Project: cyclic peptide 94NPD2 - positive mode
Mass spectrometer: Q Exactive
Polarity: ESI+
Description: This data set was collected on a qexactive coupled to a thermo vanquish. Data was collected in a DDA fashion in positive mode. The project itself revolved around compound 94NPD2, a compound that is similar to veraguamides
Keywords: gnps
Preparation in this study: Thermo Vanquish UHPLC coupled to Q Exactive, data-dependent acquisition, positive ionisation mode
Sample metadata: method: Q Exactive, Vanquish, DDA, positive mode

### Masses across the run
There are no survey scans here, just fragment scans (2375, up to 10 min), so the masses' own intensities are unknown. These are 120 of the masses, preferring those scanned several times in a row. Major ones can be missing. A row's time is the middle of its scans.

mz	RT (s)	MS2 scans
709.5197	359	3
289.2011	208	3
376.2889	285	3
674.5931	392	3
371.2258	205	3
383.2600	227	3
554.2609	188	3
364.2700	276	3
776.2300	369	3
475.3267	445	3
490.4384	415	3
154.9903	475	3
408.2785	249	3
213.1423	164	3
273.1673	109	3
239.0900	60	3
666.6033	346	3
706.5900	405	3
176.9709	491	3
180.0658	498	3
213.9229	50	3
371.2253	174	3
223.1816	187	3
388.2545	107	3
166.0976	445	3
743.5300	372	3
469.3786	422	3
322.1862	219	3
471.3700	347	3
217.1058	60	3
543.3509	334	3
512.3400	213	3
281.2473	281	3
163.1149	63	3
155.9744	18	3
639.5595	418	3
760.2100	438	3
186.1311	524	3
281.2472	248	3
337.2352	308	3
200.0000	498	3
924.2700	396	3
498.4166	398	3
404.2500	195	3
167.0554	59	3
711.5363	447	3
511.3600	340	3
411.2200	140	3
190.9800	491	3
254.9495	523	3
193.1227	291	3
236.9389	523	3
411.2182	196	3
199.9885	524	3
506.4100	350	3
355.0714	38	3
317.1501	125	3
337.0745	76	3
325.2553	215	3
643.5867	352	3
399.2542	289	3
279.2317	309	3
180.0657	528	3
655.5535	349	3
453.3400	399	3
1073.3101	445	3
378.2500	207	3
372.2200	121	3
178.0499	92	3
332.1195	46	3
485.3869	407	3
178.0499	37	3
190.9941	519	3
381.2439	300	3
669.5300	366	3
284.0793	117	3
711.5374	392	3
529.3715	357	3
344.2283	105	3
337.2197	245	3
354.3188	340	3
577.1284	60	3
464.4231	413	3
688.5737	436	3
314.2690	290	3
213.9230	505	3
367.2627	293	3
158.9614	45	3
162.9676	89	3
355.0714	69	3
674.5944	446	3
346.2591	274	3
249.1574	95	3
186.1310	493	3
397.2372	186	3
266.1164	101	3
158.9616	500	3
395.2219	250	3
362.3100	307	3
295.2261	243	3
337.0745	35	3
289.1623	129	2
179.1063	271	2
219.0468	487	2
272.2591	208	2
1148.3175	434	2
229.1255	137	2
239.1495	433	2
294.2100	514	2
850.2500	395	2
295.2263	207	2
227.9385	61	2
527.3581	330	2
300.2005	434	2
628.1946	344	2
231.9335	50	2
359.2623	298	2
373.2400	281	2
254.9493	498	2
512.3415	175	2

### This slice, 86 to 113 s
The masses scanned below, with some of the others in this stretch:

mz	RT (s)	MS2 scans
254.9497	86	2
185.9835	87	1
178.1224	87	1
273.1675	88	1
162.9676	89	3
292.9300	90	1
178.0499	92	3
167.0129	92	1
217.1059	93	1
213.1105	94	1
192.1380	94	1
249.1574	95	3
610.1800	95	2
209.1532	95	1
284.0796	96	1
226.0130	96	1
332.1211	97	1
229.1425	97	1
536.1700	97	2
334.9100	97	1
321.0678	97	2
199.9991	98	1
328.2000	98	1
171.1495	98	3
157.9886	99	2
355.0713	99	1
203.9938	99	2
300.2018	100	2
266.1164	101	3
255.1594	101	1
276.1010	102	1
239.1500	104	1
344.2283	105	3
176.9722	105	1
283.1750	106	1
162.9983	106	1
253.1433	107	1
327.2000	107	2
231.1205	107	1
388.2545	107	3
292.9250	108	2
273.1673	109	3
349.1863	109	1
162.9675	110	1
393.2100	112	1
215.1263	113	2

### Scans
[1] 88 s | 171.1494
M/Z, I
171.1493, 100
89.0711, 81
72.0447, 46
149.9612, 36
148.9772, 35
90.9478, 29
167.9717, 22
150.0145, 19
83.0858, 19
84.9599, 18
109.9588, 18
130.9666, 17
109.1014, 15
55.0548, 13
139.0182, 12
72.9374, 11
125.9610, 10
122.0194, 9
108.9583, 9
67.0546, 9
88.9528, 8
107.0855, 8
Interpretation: Likely formula C9H18N2O ([M+H]+, ion C9H19N2O+).

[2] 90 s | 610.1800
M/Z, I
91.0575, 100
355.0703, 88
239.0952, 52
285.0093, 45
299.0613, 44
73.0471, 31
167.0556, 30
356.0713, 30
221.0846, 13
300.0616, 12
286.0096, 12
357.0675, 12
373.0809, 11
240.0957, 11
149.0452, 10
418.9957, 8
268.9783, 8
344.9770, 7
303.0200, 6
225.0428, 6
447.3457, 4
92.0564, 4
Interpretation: Reads as siloxane background ion. (p = 0.95)

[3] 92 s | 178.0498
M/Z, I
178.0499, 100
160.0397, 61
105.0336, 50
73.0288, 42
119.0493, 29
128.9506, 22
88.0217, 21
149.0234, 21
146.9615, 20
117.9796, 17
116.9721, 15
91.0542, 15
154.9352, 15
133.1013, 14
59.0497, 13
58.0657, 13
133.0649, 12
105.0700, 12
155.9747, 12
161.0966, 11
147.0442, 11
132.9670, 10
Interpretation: Likely formula C9H7NO3 ([M+H]+, ion C9H8NO3+).

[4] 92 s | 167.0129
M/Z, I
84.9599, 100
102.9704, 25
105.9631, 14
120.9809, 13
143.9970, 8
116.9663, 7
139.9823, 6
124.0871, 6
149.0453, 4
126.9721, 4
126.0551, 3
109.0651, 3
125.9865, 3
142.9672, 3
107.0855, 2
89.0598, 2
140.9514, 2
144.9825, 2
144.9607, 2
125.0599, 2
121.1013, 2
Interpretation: Reads as inorganic or metal-containing ion. (p = 0.80)

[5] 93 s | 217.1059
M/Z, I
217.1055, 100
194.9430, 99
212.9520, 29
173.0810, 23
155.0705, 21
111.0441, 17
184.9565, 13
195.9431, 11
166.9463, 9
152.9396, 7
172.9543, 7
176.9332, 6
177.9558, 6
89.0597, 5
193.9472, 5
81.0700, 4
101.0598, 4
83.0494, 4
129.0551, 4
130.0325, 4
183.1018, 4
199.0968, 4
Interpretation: Reads as inorganic or metal-containing ion. This scan alone may not settle the call. (p = 0.78)

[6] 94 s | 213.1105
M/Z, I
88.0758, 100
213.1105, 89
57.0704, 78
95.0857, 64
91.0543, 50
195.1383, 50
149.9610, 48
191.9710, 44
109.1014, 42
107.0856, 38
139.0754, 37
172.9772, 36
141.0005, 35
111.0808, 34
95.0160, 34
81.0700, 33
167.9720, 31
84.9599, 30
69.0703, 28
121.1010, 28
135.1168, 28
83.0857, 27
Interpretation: By mass alone: 135.1168 C10H15+, 121.1010 C9H13+, 111.0808 C7H11O+, 109.1014 C8H13+, 107.0856 C8H11+, 95.0857 C7H11+, 91.0543 C7H7+, 88.0758 C4H10NO+, 83.0857 C6H11+, 81.0700 C6H9+, 69.0703 C5H9+, 57.0704 C4H9+. Commonly read as 91.0543 (benzyl or tropylium), though other structures fit.

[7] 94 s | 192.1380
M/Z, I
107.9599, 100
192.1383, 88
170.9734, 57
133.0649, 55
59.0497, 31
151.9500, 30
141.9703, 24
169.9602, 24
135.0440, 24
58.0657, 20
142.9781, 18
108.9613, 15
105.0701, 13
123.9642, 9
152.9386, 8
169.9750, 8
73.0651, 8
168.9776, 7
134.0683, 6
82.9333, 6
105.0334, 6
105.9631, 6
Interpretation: Best ion formula, uncertain: C12H18NO+. Some main peaks are unassigned, so the spectrum may be mixed.

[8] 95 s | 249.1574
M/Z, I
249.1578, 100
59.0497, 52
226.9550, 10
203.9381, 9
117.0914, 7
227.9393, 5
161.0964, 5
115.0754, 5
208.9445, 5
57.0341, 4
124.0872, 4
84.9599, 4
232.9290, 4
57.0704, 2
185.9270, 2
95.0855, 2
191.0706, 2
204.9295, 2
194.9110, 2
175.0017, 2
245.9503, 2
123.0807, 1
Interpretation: Best ion formula, uncertain: C12H22N2NaO2+. Another ion of the same compound would help confirm this. (p = 0.73).
Annotated peaks:
57.0341: C3H5O+
57.0704: C4H9+
59.0497: C3H7O+
115.0754: C6H11O2+
117.0914: C6H13O2+
161.0964: C11H13O+
249.1578: C12H22N2NaO2+ precursor

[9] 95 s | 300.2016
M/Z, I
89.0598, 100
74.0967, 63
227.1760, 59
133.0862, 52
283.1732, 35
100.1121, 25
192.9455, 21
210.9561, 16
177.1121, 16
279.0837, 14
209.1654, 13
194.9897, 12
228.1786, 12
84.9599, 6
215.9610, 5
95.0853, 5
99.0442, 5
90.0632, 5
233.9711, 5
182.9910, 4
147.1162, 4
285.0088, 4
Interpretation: The ion is C12H30NO7+. (p = 1.00).
Annotated peaks:
89.0598: C4H9O2+
95.0853: C7H11+
99.0442: C5H7O2+
133.0862: C6H13O3+

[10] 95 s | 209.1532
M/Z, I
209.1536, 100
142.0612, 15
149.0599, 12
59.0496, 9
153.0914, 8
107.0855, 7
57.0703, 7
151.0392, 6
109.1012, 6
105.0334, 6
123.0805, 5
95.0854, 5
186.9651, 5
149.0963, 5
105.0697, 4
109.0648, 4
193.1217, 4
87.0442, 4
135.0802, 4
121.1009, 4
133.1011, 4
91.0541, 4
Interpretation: Best ion formula, uncertain: C13H21O2+. (p = 0.87).
Annotated peaks:
57.0703: C4H9+
59.0496: C3H7O+
87.0442: C4H7O2+
91.0541: C7H7+
95.0854: C7H11+
105.0334: C7H5O+
105.0697: C8H9+
107.0855: C8H11+
109.0648: C7H9O+
109.1012: C8H13+
121.1009: C9H13+ (C4H8O2 lost)
123.0805: C8H11O+ (C5H10O lost)
133.1011: C10H13+ (C3H8O2 lost)
135.0802: C9H11O+ (C4H10O lost)
149.0963: C10H13O+ (C3H8O lost)
153.0914: C9H13O2+ (C4H8 lost)
193.1217: C12H17O2+ (CH4 lost)
209.1536: C13H21O2+ precursor

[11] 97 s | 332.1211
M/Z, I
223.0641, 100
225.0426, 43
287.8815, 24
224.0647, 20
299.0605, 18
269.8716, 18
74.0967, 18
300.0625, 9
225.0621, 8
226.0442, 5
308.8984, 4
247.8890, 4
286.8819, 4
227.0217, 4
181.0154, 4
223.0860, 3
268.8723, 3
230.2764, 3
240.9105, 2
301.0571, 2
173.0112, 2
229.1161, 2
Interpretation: Reads as siloxane background ion. (p = 0.95)

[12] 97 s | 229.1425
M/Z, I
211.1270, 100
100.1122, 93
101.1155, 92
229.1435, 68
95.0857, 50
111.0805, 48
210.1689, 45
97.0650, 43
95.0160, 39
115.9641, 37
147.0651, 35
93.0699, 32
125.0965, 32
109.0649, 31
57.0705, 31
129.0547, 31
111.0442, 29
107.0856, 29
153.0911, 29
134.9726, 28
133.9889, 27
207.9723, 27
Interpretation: Best ion formula, uncertain: C12H21O4+. This spectrum alone may not be enough to confirm it. (p = 0.74).
Annotated peaks:
57.0705: C4H9+
93.0699: C7H9+
95.0857: C7H11+
97.0650: C6H9O+
107.0856: C8H11+
109.0649: C7H9O+
111.0442: C6H7O2+
111.0805: C7H11O+
125.0965: C8H13O+
129.0547: C6H9O3+
147.0651: C6H11O4+ (C6H10 lost)
153.0911: C9H13O2+ (C3H8O2 lost)
229.1435: C12H21O4+ precursor

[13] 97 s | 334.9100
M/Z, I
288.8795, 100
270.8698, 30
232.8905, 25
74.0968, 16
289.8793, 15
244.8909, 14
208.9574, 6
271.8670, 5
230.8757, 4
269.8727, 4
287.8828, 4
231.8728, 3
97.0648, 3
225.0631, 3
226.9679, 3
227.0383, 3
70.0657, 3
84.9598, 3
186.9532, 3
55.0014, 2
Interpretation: Reads as inorganic or metal-containing ion. (p = 0.80)

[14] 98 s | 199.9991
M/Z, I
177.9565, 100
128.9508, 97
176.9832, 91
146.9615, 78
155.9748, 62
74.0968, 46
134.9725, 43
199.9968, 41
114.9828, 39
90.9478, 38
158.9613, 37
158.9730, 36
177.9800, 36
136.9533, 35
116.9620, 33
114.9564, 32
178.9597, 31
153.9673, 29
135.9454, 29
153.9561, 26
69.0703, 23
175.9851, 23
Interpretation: Reads as inorganic or metal-containing ion. (p = 0.65)

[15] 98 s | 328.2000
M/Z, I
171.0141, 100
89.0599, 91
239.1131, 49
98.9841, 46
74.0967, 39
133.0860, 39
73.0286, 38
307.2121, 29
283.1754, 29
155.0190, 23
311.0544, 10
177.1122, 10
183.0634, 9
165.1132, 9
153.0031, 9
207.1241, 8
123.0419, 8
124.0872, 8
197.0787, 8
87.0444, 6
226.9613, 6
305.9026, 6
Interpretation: By mass alone: 89.0599 C4H9O2+, 87.0444 C4H7O2+, 74.0967 C4H12N+, 73.0286 C3H5O2+. Commonly read as 89.0599 (polyethylene glycol unit), though other structures fit.

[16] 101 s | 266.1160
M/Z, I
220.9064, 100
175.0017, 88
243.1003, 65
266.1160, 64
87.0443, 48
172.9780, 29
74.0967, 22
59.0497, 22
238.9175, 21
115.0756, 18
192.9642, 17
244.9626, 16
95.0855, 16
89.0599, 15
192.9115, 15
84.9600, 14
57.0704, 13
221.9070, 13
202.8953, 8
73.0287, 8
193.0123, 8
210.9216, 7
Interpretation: By mass alone: 115.0756 C6H11O2+, 95.0855 C7H11+, 89.0599 C4H9O2+, 87.0443 C4H7O2+, 74.0967 C4H12N+, 73.0287 C3H5O2+, 59.0497 C3H7O+, 57.0704 C4H9+. Commonly read as 89.0599 (polyethylene glycol unit), though other structures fit.

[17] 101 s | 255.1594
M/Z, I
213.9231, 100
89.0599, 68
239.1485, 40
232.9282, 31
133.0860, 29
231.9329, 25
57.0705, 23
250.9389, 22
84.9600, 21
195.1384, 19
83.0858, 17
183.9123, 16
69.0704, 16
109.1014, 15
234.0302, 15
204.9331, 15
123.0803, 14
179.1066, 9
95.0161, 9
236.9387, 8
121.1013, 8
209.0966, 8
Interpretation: Best ion formula, uncertain: C14H23O4+. Some main peaks are unassigned, so the spectrum may be mixed.

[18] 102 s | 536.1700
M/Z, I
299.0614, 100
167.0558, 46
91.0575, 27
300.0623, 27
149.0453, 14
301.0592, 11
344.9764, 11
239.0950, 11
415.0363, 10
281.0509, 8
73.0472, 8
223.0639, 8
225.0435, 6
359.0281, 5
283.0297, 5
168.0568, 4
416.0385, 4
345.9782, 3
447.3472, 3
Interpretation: Reads as siloxane background ion. (p = 0.95)

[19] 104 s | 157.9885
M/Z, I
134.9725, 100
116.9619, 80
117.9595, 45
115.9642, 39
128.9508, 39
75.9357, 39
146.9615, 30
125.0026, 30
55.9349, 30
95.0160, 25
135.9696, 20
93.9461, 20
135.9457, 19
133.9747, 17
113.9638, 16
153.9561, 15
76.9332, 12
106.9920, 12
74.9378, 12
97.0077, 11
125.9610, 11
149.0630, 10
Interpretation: Reads as inorganic or metal-containing ion. (p = 0.80)

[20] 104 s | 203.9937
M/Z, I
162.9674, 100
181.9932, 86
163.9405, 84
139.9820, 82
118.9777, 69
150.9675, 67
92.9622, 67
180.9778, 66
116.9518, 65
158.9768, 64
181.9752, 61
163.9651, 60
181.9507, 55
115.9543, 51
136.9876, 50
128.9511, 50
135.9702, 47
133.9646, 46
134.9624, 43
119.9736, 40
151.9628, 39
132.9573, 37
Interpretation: Reads as inorganic or metal-containing ion. (p = 0.80)

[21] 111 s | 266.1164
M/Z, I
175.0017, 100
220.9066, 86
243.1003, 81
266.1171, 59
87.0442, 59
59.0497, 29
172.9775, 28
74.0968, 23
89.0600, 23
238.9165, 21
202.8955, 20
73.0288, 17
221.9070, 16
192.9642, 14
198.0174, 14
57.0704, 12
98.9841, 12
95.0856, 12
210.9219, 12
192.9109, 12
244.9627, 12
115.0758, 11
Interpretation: By mass alone: 115.0758 C6H11O2+, 95.0856 C7H11+, 89.0600 C4H9O2+, 87.0442 C4H7O2+, 74.0968 C4H12N+, 73.0288 C3H5O2+, 59.0497 C3H7O+, 57.0704 C4H9+. Commonly read as 89.0600 (polyethylene glycol unit), though other structures fit.

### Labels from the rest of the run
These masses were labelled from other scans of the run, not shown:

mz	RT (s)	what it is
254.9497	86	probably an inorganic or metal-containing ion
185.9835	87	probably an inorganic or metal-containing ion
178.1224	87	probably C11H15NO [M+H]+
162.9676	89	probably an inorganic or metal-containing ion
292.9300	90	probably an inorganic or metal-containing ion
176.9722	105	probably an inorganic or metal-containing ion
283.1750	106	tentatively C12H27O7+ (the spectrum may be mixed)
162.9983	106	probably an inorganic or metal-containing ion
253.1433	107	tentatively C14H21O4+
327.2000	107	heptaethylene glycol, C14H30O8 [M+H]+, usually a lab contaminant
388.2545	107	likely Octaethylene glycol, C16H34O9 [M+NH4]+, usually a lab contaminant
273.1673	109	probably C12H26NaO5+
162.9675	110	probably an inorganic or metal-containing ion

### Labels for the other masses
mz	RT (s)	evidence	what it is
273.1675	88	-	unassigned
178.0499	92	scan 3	probably C9H7NO3 [M+H]+
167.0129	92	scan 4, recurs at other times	probably an inorganic or metal-containing ion (perhaps background, or a peak's tail)
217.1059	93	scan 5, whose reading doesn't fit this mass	unassigned
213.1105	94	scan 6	unassigned
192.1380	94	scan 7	tentatively C12H18NO+ (the spectrum may be mixed)
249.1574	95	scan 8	tentatively C12H22N2NaO2+
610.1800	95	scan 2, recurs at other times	probably a siloxane background ion (perhaps background, or a peak's tail)
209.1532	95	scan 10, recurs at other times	tentatively C13H21O2+ (perhaps background, or a peak's tail)
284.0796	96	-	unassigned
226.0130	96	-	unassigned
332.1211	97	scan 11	probably a siloxane background ion
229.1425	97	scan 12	tentatively C12H21O4+
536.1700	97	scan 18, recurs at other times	probably a siloxane background ion (perhaps background, or a peak's tail)
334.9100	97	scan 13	probably an inorganic or metal-containing ion
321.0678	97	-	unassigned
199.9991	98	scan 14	probably an inorganic or metal-containing ion
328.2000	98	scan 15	unassigned
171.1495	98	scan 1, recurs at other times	probably C9H18N2O [M+H]+ (perhaps background, or a peak's tail)
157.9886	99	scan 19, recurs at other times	probably an inorganic or metal-containing ion (perhaps background, or a peak's tail)
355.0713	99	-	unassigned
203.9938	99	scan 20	probably an inorganic or metal-containing ion
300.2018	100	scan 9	C12H30NO7+
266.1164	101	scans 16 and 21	unassigned
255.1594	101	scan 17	tentatively C14H23O4+ (the spectrum may be mixed)
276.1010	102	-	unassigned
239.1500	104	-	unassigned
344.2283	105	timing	probably [M+NH4]+ of the molecule that gives 327.2000 (heptaethylene glycol), usually a lab contaminant
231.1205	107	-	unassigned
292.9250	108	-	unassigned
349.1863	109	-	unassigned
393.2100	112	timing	probably [M+Na]+ of the molecule that gives 388.2545 (likely Octaethylene glycol), usually a lab contaminant
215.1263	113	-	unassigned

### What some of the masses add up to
- At 107 s, 2 masses probably come from one molecule, heptaethylene glycol (C14H30O8), usually a lab contaminant: 327.2000 [M+H]+ and 344.2283 [M+NH4]+.
- At 107 s, 2 masses probably come from one molecule, likely Octaethylene glycol (C16H34O9), usually a lab contaminant: 388.2545 [M+NH4]+ and 393.2100 [M+Na]+.